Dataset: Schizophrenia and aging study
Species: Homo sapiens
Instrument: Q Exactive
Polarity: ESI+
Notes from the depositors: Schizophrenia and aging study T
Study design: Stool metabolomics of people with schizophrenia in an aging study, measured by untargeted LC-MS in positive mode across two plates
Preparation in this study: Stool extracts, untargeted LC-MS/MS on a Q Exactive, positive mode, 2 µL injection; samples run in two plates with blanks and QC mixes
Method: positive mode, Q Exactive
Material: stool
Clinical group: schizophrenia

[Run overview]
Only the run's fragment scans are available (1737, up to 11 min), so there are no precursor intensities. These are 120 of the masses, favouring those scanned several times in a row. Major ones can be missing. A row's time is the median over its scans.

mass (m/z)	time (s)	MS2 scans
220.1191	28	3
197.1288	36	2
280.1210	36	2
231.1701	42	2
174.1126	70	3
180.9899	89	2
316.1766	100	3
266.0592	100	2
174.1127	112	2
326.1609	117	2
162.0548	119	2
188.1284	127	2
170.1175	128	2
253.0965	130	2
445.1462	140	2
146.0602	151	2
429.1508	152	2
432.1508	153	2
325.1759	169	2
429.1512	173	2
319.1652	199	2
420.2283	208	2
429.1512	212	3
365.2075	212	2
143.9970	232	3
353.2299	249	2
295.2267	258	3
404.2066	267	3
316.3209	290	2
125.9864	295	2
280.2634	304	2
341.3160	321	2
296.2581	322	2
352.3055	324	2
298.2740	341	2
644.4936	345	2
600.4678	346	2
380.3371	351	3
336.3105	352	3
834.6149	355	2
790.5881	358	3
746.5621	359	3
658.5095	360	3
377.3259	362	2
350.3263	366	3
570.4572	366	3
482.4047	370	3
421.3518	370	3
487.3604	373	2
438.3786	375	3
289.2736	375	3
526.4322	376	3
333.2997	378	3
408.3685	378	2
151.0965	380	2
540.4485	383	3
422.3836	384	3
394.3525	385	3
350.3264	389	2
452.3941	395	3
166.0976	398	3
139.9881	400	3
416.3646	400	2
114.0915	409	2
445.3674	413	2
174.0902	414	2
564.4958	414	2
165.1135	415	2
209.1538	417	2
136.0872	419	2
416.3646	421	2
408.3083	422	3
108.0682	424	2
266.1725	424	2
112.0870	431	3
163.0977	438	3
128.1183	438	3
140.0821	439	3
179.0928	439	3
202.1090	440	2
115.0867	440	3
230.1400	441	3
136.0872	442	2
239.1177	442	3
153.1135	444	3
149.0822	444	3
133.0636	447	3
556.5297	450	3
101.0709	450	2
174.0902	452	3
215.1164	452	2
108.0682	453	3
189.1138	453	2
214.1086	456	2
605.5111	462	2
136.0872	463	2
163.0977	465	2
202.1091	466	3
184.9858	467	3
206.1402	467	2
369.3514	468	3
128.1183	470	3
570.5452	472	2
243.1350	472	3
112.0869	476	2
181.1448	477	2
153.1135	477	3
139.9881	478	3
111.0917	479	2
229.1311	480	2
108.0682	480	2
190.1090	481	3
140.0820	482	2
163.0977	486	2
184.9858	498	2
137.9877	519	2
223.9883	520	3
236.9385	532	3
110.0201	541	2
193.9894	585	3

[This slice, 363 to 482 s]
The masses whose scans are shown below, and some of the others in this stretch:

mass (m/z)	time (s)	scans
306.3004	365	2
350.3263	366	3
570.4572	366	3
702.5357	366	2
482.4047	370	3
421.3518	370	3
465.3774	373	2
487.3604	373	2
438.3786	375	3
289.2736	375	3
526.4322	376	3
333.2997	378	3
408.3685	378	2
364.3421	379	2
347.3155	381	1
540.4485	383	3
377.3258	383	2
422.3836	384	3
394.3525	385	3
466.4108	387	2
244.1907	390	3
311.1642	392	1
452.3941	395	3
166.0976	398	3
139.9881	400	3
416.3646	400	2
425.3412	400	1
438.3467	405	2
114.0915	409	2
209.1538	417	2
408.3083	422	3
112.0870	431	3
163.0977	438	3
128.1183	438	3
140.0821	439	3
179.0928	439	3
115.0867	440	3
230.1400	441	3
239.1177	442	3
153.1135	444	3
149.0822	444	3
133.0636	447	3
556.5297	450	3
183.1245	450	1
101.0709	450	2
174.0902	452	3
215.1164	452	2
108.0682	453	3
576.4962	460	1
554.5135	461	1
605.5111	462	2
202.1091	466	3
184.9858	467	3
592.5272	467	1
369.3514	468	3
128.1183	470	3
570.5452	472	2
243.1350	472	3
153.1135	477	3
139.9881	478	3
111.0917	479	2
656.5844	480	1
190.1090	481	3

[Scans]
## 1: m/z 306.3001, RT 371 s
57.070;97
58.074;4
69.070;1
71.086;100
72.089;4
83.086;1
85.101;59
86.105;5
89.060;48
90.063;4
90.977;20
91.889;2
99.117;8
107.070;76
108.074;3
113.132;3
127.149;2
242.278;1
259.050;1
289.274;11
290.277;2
Ion C17H40NO3+, likely [M+NH4]+ of C17H36O3; structure open. Confidence 0.98. Likely class: Organooxygen compounds.
Ranked candidates for C17H36O3 [M+NH4]+:
- 2-(2-tridecoxyethoxy)ethanol, CCCCCCCCCCCCCOCCOCCO (16%)
- none of these (84%)
Peak formulas, by exact mass:
- 57.070 C4H9+
- 71.086 C5H11+
- 85.101 C6H13+
- 99.117 C7H15+
- 107.070 C4H11O3+
- 289.274 C17H37O3+

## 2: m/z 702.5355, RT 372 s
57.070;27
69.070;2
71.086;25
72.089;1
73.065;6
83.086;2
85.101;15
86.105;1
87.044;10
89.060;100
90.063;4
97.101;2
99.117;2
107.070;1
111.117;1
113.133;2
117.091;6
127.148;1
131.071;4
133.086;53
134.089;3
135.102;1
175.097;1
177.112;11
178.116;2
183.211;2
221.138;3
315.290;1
Ion C35H76NO12+, likely [M+NH4]+ of C35H72O12; structure open. Confidence 0.96. Likely class: Organooxygen compounds.
Peak formulas, by exact mass:
- 57.070 C4H9+
- 71.086 C5H11+
- 73.065 C4H9O+
- 85.101 C6H13+
- 87.044 C4H7O2+
- 89.060 C4H9O2+
- 117.091 C6H13O2+
- 133.086 C6H13O3+
- 177.112 C8H17O4+

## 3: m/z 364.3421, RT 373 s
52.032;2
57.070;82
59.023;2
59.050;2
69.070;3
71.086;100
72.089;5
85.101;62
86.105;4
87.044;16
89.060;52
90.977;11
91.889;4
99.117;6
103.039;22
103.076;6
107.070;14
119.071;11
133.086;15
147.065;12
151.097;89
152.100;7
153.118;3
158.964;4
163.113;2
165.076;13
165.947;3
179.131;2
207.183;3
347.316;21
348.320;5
Ion C20H46NO4+, likely [M+NH4]+ of C20H42O4; structure open. Confidence 0.99. Likely class: Organooxygen compounds.
Ranked candidates for C20H42O4 [M+NH4]+:
- 2-[2-(2-tetradecoxyethoxy)ethoxy]ethanol, CCCCCCCCCCCCCCOCCOCCOCCO (44%)
- none of these (56%)
Peak formulas, by exact mass:
- 57.070 C4H9+
- 71.086 C5H11+
- 85.101 C6H13+
- 87.044 C4H7O2+
- 99.117 C7H15+
- 103.039 C4H7O3+
- 103.076 C5H11O2+
- 107.070 C4H11O3+
- 119.071 C5H11O3+
- 151.097 C6H15O4+
- 347.316 C20H43O4+

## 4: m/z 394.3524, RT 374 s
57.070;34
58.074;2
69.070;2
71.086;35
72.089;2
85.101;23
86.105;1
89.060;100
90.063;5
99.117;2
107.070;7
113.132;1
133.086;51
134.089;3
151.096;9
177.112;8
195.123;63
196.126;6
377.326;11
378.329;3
Ion C21H48NO5+, likely [M+NH4]+ of C21H44O5; structure open. Confidence 0.99. Likely class: Organooxygen compounds.
Peak formulas, by exact mass:
- 57.070 C4H9+
- 71.086 C5H11+
- 85.101 C6H13+
- 107.070 C4H11O3+
- 151.096 C6H15O4+
- 195.123 C8H19O5+
- 377.326 C21H45O5+

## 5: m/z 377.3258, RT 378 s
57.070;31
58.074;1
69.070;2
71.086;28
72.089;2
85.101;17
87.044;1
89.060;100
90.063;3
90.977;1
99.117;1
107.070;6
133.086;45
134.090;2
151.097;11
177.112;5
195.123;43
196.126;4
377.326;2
Appears at about the same time as scan 4, and the two masses fit one molecule, C21H44O5, as [M+NH4]+ there and [M+H]+ here. Tentatively 2-[2-[2-(2-tridecoxyethoxy)ethoxy]ethoxy]ethanol, CCCCCCCCCCCCCOCCOCCOCCOCCO or a related isomer (C21H44O5, [M+H]+). Confidence 0.58. Likely class: Organooxygen compounds.
Peak formulas, by exact mass:
- 57.070 C4H9+
- 71.086 C5H11+
- 85.101 C6H13+
- 107.070 C4H11O3+
- 151.097 C6H15O4+
- 195.123 C8H19O5+
- 377.326 C21H45O5+ (precursor)

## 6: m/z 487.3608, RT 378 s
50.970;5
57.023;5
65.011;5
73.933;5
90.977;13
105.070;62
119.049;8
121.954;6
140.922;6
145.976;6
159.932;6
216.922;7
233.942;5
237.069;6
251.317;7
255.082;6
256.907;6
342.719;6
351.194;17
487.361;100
Ion C25H52NaO7+, likely [M+Na]+ of C25H52O7; structure open. Confidence 0.92. Likely class: Organooxygen compounds. This ion alone may not settle the call.
Peak formulas, by exact mass:
- 105.070 C8H9+
- 119.049 C8H7O+
- 487.361 C25H52NaO7+ (precursor)

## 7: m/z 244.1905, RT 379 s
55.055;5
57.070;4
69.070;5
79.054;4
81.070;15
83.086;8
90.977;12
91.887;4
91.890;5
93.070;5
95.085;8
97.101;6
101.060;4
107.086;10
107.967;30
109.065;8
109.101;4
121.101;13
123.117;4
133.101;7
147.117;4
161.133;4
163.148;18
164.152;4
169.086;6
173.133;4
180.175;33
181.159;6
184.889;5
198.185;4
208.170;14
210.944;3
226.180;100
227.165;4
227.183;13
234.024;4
Ion C13H26NO3+, likely [M+H]+ of C13H25NO3; structure open. Confidence 0.95. Likely class: Fatty Acyls.
Ranked candidates for C13H25NO3 [M+H]+:
- 13-amino-13-oxotridecanoic acid, NC(=O)CCCCCCCCCCCC(=O)O (in silico) (13%)
- N-Undecanoylglycine, CCCCCCCCCCC(=O)NCC(=O)O (5%)
- none of these (82%)
Peak formulas, by exact mass:
- 55.055 C4H7+
- 69.070 C5H9+
- 79.054 C6H7+
- 81.070 C6H9+
- 83.086 C6H11+
- 93.070 C7H9+
- 95.085 C7H11+
- 97.101 C7H13+
- 107.086 C8H11+
- 109.065 C7H9O+
- 109.101 C8H13+
- 121.101 C9H13+
- 133.101 C10H13+
- 147.117 C11H15+
- 163.148 C12H19+
- 173.133 C13H17+
- 180.175 C12H22N+
- 181.159 C12H21O+
- 198.185 C12H24NO+
- 208.170 C13H22NO+
- 226.180 C13H24NO2+

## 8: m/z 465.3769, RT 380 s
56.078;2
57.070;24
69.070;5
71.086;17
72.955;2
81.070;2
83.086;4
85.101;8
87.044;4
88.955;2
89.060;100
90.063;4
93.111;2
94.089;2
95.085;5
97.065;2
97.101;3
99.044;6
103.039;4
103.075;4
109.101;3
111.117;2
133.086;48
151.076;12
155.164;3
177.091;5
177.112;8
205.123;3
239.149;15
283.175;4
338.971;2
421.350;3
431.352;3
Appears at about the same time as scan 6, and together they fit one molecule, C25H52O7, as [M+Na]+ there and [M+H]+ here. That would make the ion C25H53O7+.
Peak formulas, by exact mass:
- 57.070 C4H9+
- 69.070 C5H9+
- 71.086 C5H11+
- 85.101 C6H13+
- 95.085 C7H11+
- 99.044 C5H7O2+
- 103.039 C4H7O3+
- 151.076 C9H11O2+
- 177.091 C11H13O2+
- 239.149 C10H23O6+

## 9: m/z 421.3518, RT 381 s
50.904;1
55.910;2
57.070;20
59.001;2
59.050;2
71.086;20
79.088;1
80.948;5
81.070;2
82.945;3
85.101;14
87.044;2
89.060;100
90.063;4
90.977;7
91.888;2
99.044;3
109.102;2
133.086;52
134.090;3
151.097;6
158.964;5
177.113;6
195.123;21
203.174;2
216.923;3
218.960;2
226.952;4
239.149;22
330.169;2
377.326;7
Ion C23H49O6+, likely [M+H]+ of C23H48O6; structure open. Confidence 0.98. Likely class: Organooxygen compounds.
Ranked candidates for C23H48O6 [M+H]+:
- 2-[2-[2-[2-(2-tridecoxyethoxy)ethoxy]ethoxy]ethoxy]ethanol, CCCCCCCCCCCCCOCCOCCOCCOCCOCCO (48%)
- none of these (52%)
Peak formulas, by exact mass:
- 57.070 C4H9+
- 71.086 C5H11+
- 85.101 C6H13+
- 151.097 C6H15O4+
- 195.123 C8H19O5+
- 239.149 C10H23O6+
- 377.326 C21H45O5+

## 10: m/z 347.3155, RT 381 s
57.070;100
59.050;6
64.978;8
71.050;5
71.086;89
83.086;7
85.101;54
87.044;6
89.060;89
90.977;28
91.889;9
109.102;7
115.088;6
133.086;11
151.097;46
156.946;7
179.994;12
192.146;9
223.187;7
Appears at about the same time as scan 3, and together they fit one molecule, C20H42O4, as [M+NH4]+ there and [M+H]+ here. Tentatively 2-[2-(2-tetradecoxyethoxy)ethoxy]ethanol, CCCCCCCCCCCCCCOCCOCCOCCO or a related isomer (C20H42O4, [M+H]+). Confidence 0.69. Likely class: Organooxygen compounds.
Peak formulas, by exact mass:
- 57.070 C4H9+
- 59.050 C3H7O+
- 71.050 C4H7O+
- 71.086 C5H11+
- 83.086 C6H11+
- 85.101 C6H13+
- 87.044 C4H7O2+
- 109.102 C8H13+
- 151.097 C6H15O4+

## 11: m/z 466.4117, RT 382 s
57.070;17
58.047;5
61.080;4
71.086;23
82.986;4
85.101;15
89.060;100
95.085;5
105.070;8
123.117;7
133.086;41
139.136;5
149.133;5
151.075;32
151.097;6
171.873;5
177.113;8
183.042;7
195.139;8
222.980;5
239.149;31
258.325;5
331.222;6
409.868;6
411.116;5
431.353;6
Ion C25H56NO6+, likely [M+NH4]+ of C25H52O6; structure open. Confidence 0.91. Likely class: Organooxygen compounds.
Ranked candidates for C25H52O6 [M+NH4]+:
- CCCCCCCCCCCCCCCOCCOCCOCCOCCOCCO (54%)
- none of these (46%)
Peak formulas, by exact mass:
- 57.070 C4H9+
- 71.086 C5H11+
- 85.101 C6H13+
- 95.085 C7H11+
- 105.070 C8H9+
- 123.117 C9H15+
- 149.133 C11H17+
- 151.075 C9H11O2+
- 151.097 C6H15O4+
- 195.139 C12H19O2+
- 239.149 C10H23O6+

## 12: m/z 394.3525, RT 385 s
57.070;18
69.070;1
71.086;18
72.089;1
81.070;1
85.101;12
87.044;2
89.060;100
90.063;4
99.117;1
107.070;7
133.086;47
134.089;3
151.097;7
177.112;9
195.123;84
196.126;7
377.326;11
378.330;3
Appears at about the same time as scan 5, and together they fit one molecule, C21H44O5, as [M+H]+ there and [M+NH4]+ here. The ion is then C21H48NO5+.
Peak formulas, by exact mass:
- 57.070 C4H9+
- 71.086 C5H11+
- 85.101 C6H13+
- 107.070 C4H11O3+
- 151.097 C6H15O4+
- 195.123 C8H19O5+
- 377.326 C21H45O5+

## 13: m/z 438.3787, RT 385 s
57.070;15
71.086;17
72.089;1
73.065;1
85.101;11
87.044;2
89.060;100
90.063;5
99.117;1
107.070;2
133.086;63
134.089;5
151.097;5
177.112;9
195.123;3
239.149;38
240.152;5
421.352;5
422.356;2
Appears at about the same time as scan 9, and the two masses fit one molecule, C23H48O6, as [M+H]+ there and [M+NH4]+ here. That would make the ion C23H52NO6+.
Peak formulas, by exact mass:
- 57.070 C4H9+
- 71.086 C5H11+
- 85.101 C6H13+
- 151.097 C6H15O4+
- 239.149 C10H23O6+
- 421.352 C23H49O6+

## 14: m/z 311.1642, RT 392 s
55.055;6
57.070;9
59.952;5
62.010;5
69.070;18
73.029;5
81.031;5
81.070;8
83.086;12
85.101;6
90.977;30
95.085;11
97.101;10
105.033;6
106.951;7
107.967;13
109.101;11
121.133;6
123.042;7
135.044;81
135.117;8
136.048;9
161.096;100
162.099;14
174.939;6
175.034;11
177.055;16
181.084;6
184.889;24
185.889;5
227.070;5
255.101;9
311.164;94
Tentatively Avobenzone, COc1ccc(C(=O)CC(=O)c2ccc(C(C)(C)C)cc2)cc1 or a related isomer (C20H22O3, [M+H]+). This spectrum alone may not be enough to confirm it. Confidence 0.59.
Ranked candidates for C20H22O3 [M+H]+:
- Avobenzone, COc1ccc(C(=O)CC(=O)c2ccc(C(C)(C)C)cc2)cc1 (13%)
- none of these (87%)
Peak formulas, by exact mass:
- 55.055 C4H7+
- 57.070 C4H9+
- 69.070 C5H9+
- 73.029 C3H5O2+
- 81.070 C6H9+
- 83.086 C6H11+
- 85.101 C6H13+
- 95.085 C7H11+
- 97.101 C7H13+
- 105.033 C7H5O+
- 109.101 C8H13+
- 135.044 C8H7O2+
- 135.117 C10H15+
- 161.096 C11H13O+
- 177.055 C10H9O3+
- 227.070 C14H11O3+
- 255.101 C16H15O3+
- 311.164 C20H23O3+ (precursor)

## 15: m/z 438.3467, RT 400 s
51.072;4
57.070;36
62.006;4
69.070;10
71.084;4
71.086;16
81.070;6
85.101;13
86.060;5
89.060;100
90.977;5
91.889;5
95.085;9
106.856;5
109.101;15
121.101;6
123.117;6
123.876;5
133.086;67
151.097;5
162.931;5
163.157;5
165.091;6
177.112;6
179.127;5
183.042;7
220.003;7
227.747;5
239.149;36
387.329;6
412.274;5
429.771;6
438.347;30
Fragments with one fitting formula: 165.091 C10H13O2+, 133.086 C6H13O3+, 123.117 C9H15+, 121.101 C9H13+, 109.101 C8H13+, 95.085 C7H11+, 89.060 C4H9O2+, 85.101 C6H13+, 81.070 C6H9+, 71.086 C5H11+, 69.070 C5H9+, 57.070 C4H9+. Often a marker: 133.086 (polyethylene glycol unit), 89.060 (polyethylene glycol unit); isomers are possible.

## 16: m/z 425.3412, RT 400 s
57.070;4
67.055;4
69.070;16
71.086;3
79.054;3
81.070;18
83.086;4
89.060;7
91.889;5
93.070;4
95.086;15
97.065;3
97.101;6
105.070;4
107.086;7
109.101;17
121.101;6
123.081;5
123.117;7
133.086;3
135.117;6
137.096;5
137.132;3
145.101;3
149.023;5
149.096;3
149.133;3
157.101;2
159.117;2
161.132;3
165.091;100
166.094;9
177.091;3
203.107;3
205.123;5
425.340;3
Tentatively alpha-Tocotrienol, CC(C)=CCCC(C)=CCCC(C)=CCCC1(C)CCc2c(C)c(O)c(C)c(C)c2O1 (C29H44O2, [M+H]+). Confidence 0.64. Likely class: Prenol lipids.
Ranked candidates for C29H44O2 [M+H]+:
- alpha-Tocotrienol, CC(C)=CCCC(C)=CCCC(C)=CCCC1(C)CCc2c(C)c(O)c(C)c(C)c2O1 (64%)
- C=CC(=C(C)CCC=C(C)CCCC(C)C)C1(C)CCc2c(C)c(O)c(C)c(C)c2O1 (3%)
- none of these (33%)
Peak formulas, by exact mass:
- 57.070 C4H9+
- 69.070 C5H9+
- 81.070 C6H9+
- 83.086 C6H11+
- 93.070 C7H9+
- 95.086 C7H11+
- 97.101 C7H13+
- 105.070 C8H9+
- 107.086 C8H11+
- 109.101 C8H13+
- 121.101 C9H13+
- 123.081 C8H11O+
- 123.117 C9H15+
- 135.117 C10H15+
- 137.096 C9H13O+
- 165.091 C10H13O2+
- 205.123 C13H17O2+
- 425.340 C29H45O2+ (precursor)

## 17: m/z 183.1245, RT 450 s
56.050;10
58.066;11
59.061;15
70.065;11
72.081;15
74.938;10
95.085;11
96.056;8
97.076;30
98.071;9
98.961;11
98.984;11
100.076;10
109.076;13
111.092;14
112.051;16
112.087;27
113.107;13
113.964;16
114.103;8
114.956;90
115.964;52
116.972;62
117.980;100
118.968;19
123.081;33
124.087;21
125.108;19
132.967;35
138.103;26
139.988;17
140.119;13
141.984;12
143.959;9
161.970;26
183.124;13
Ion formula probably C8H15N4O+. This ion alone may not settle the call. Some main peaks are unassigned, so the spectrum may be mixed.

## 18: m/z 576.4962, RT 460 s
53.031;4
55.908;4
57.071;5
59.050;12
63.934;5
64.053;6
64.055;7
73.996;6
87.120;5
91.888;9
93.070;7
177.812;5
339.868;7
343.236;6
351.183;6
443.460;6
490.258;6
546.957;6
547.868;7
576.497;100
Ion formula C34H67NNaO4+; adduct and structure open. This ion alone may not settle the call.

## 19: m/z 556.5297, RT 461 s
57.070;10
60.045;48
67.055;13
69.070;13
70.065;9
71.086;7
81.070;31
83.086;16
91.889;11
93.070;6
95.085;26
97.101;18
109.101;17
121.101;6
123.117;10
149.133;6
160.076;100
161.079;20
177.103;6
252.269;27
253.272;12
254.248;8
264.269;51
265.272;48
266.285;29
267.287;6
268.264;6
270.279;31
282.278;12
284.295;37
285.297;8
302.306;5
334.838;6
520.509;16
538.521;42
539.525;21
Ion formula C34H70NO4+; adduct and structure open. Confidence 0.98.
Peak formulas, by exact mass:
- 57.070 C4H9+
- 60.045 C2H6NO+
- 67.055 C5H7+
- 69.070 C5H9+
- 70.065 C4H8N+
- 71.086 C5H11+
- 81.070 C6H9+
- 83.086 C6H11+
- 93.070 C7H9+
- 95.085 C7H11+
- 97.101 C7H13+
- 109.101 C8H13+
- 121.101 C9H13+
- 123.117 C9H15+
- 149.133 C11H17+
- 252.269 C17H34N+
- 254.248 C16H32NO+
- 264.269 C18H34N+
- 266.285 C18H36N+
- 268.264 C17H34NO+
- 270.279 C17H36NO+
- 282.278 C18H36NO+
- 284.295 C18H38NO+
- 302.306 C18H40NO2+
- 520.509 C34H66NO2+
- 538.521 C34H68NO3+

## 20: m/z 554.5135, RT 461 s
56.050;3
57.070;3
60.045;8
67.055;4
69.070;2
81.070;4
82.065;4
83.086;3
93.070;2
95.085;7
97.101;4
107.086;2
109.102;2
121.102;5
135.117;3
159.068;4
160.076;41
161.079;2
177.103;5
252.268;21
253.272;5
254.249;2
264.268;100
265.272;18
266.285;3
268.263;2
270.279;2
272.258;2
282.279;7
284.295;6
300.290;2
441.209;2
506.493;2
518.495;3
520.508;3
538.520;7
Likely the lipid Cer 34:1;O3 (C34H67NO4, [M+H]+). Confidence 0.84.
Peak formulas, by exact mass:
- 60.045 C2H6NO+
- 81.070 C6H9+
- 95.085 C7H11+
- 97.101 C7H13+
- 121.102 C9H13+
- 252.268 C17H34N+
- 264.268 C18H34N+
- 282.279 C18H36NO+
- 284.295 C18H38NO+

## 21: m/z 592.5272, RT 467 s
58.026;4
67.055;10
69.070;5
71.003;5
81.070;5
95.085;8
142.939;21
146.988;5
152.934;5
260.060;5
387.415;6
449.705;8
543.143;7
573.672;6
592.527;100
Ion formula C35H71NNaO4+; adduct and structure open. This ion alone may not settle the call.

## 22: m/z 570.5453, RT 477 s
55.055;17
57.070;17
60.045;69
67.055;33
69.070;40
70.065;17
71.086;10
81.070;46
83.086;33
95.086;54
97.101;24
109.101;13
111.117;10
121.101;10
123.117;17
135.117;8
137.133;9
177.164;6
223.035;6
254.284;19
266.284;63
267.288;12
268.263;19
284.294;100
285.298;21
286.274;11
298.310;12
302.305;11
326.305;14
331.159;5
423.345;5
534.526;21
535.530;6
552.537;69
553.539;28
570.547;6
Ion C35H72NO4+, likely [M+H]+ of C35H71NO4; structure open. Confidence 0.98. Likely class: Sphingolipids.
Peak formulas, by exact mass:
- 55.055 C4H7+
- 57.070 C4H9+
- 60.045 C2H6NO+
- 67.055 C5H7+
- 69.070 C5H9+
- 70.065 C4H8N+
- 71.086 C5H11+
- 81.070 C6H9+
- 83.086 C6H11+
- 95.086 C7H11+
- 97.101 C7H13+
- 109.101 C8H13+
- 111.117 C8H15+
- 121.101 C9H13+
- 123.117 C9H15+
- 135.117 C10H15+
- 137.133 C10H17+
- 177.164 C13H21+
- 254.284 C17H36N+
- 266.284 C18H36N+
- 268.263 C17H34NO+
- 284.294 C18H38NO+
- 286.274 C17H36NO2+
- 298.310 C19H40NO+
- 302.305 C18H40NO2+
- 326.305 C20H40NO2+
- 534.526 C35H68NO2+
- 552.537 C35H70NO3+
- 570.547 C35H72NO4+ (precursor)

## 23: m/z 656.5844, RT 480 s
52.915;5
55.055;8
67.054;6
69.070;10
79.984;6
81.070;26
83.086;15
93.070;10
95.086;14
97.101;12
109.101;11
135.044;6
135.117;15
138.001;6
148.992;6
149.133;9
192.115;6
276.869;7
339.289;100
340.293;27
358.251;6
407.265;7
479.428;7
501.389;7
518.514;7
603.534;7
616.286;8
Fragments with one fitting formula: 149.133 C11H17+, 135.117 C10H15+, 109.101 C8H13+, 97.101 C7H13+, 95.086 C7H11+, 93.070 C7H9+, 83.086 C6H11+, 81.070 C6H9+, 69.070 C5H9+, 67.054 C5H7+, 55.055 C4H7+.

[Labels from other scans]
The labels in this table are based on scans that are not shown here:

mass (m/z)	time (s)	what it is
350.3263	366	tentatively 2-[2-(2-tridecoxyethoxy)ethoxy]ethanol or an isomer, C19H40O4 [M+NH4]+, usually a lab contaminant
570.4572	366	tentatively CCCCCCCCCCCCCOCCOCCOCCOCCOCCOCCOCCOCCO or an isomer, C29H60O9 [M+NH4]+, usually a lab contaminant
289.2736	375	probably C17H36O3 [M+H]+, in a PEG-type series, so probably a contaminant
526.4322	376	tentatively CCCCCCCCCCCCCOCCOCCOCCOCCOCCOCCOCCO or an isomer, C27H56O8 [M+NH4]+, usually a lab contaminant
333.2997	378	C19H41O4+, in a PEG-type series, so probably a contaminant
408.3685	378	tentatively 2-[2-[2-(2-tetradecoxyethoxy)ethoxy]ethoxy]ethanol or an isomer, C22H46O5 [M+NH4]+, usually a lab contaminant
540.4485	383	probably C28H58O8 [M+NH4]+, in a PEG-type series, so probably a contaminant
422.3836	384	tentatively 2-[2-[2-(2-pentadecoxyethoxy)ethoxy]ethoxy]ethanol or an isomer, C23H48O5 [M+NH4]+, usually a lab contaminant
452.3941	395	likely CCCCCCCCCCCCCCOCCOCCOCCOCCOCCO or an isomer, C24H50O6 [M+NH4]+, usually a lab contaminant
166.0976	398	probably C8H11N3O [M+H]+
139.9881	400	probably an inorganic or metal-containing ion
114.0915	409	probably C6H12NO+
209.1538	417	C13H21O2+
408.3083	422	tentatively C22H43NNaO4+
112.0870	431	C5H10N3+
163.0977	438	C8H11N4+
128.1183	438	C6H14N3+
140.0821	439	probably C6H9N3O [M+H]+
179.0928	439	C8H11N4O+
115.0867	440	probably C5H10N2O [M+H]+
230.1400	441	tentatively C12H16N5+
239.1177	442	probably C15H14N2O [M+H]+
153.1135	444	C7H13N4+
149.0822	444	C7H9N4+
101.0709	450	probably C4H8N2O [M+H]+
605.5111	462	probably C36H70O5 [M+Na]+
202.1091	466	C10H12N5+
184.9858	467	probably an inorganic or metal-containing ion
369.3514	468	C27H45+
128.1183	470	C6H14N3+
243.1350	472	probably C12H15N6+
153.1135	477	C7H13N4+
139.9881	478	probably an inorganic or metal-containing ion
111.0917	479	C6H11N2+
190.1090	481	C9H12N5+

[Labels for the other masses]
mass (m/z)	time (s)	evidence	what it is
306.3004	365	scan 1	probably C17H36O3 [M+NH4]+, in a PEG-type series, so probably a contaminant
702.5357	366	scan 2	probably C35H72O12 [M+NH4]+
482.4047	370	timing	probably [M+NH4]+ of the molecule that gives 465.3774 (C25H52O7), in a PEG-type series, so probably a contaminant
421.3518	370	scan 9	probably C23H48O6 [M+H]+, in a PEG-type series, so probably a contaminant
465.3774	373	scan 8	probably C25H52O7 [M+H]+, in a PEG-type series, so probably a contaminant
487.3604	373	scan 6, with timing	probably [M+Na]+ of the molecule that gives 465.3774 (C25H52O7), in a PEG-type series, so probably a contaminant
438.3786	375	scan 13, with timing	probably [M+NH4]+ of the molecule that gives 421.3518 (C23H48O6), in a PEG-type series, so probably a contaminant
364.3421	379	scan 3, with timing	probably [M+NH4]+ of the molecule that gives 347.3155 (tentatively 2-[2-(2-tetradecoxyethoxy)ethoxy]ethanol or an isomer), usually a lab contaminant
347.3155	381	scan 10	tentatively 2-[2-(2-tetradecoxyethoxy)ethoxy]ethanol or an isomer, C20H42O4 [M+H]+, usually a lab contaminant
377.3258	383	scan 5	tentatively 2-[2-[2-(2-tridecoxyethoxy)ethoxy]ethoxy]ethanol or an isomer, C21H44O5 [M+H]+, usually a lab contaminant
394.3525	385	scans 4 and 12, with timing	probably [M+NH4]+ of the molecule that gives 377.3258 (C21H44O5), usually a lab contaminant
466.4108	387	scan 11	probably C25H52O6 [M+NH4]+
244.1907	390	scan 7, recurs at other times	probably C13H25NO3 [M+H]+ (perhaps background, or a peak's tail)
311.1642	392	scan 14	tentatively Avobenzone or an isomer, C20H22O3 [M+H]+
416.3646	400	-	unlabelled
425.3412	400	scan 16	tentatively alpha-Tocotrienol, C29H44O2 [M+H]+
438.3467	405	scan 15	unlabelled
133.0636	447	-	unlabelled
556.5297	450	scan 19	C34H70NO4+
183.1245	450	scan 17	tentatively C8H15N4O+ (the spectrum may be mixed)
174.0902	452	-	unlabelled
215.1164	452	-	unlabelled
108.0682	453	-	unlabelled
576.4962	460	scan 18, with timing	probably [M+Na]+ of the molecule that gives 554.5135 (likely Cer 34:1;O3)
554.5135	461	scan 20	likely Cer 34:1;O3, C34H67NO4 [M+H]+
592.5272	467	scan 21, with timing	probably [M+Na]+ of the molecule that gives 570.5452 (C35H71NO4)
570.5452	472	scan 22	probably C35H71NO4 [M+H]+
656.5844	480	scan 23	unlabelled

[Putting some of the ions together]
- At 370 s, 2 masses probably come from one molecule, C23H48O6, in a PEG-type series, so probably a contaminant: 421.3518 [M+H]+ and 438.3786 [M+NH4]+.
- At 373 s, 3 masses probably come from one molecule, C25H52O7, in a PEG-type series, so probably a contaminant: 465.3774 [M+H]+, 487.3604 [M+Na]+ and 482.4047 [M+NH4]+.
- At 381 s, 2 masses probably come from one molecule, tentatively 2-[2-(2-tetradecoxyethoxy)ethoxy]ethanol or an isomer (C20H42O4), usually a lab contaminant: 347.3155 [M+H]+ and 364.3421 [M+NH4]+.
- At 383 s, 2 masses probably come from one molecule, tentatively 2-[2-[2-(2-tridecoxyethoxy)ethoxy]ethoxy]ethanol or an isomer (C21H44O5), usually a lab contaminant: 377.3258 [M+H]+ and 394.3525 [M+NH4]+.
- At 461 s, 2 masses probably come from one molecule, likely Cer 34:1;O3 (C34H67NO4): 554.5135 [M+H]+ and 576.4962 [M+Na]+.
- At 472 s, 2 masses probably come from one molecule, C35H71NO4: 570.5452 [M+H]+ and 592.5272 [M+Na]+.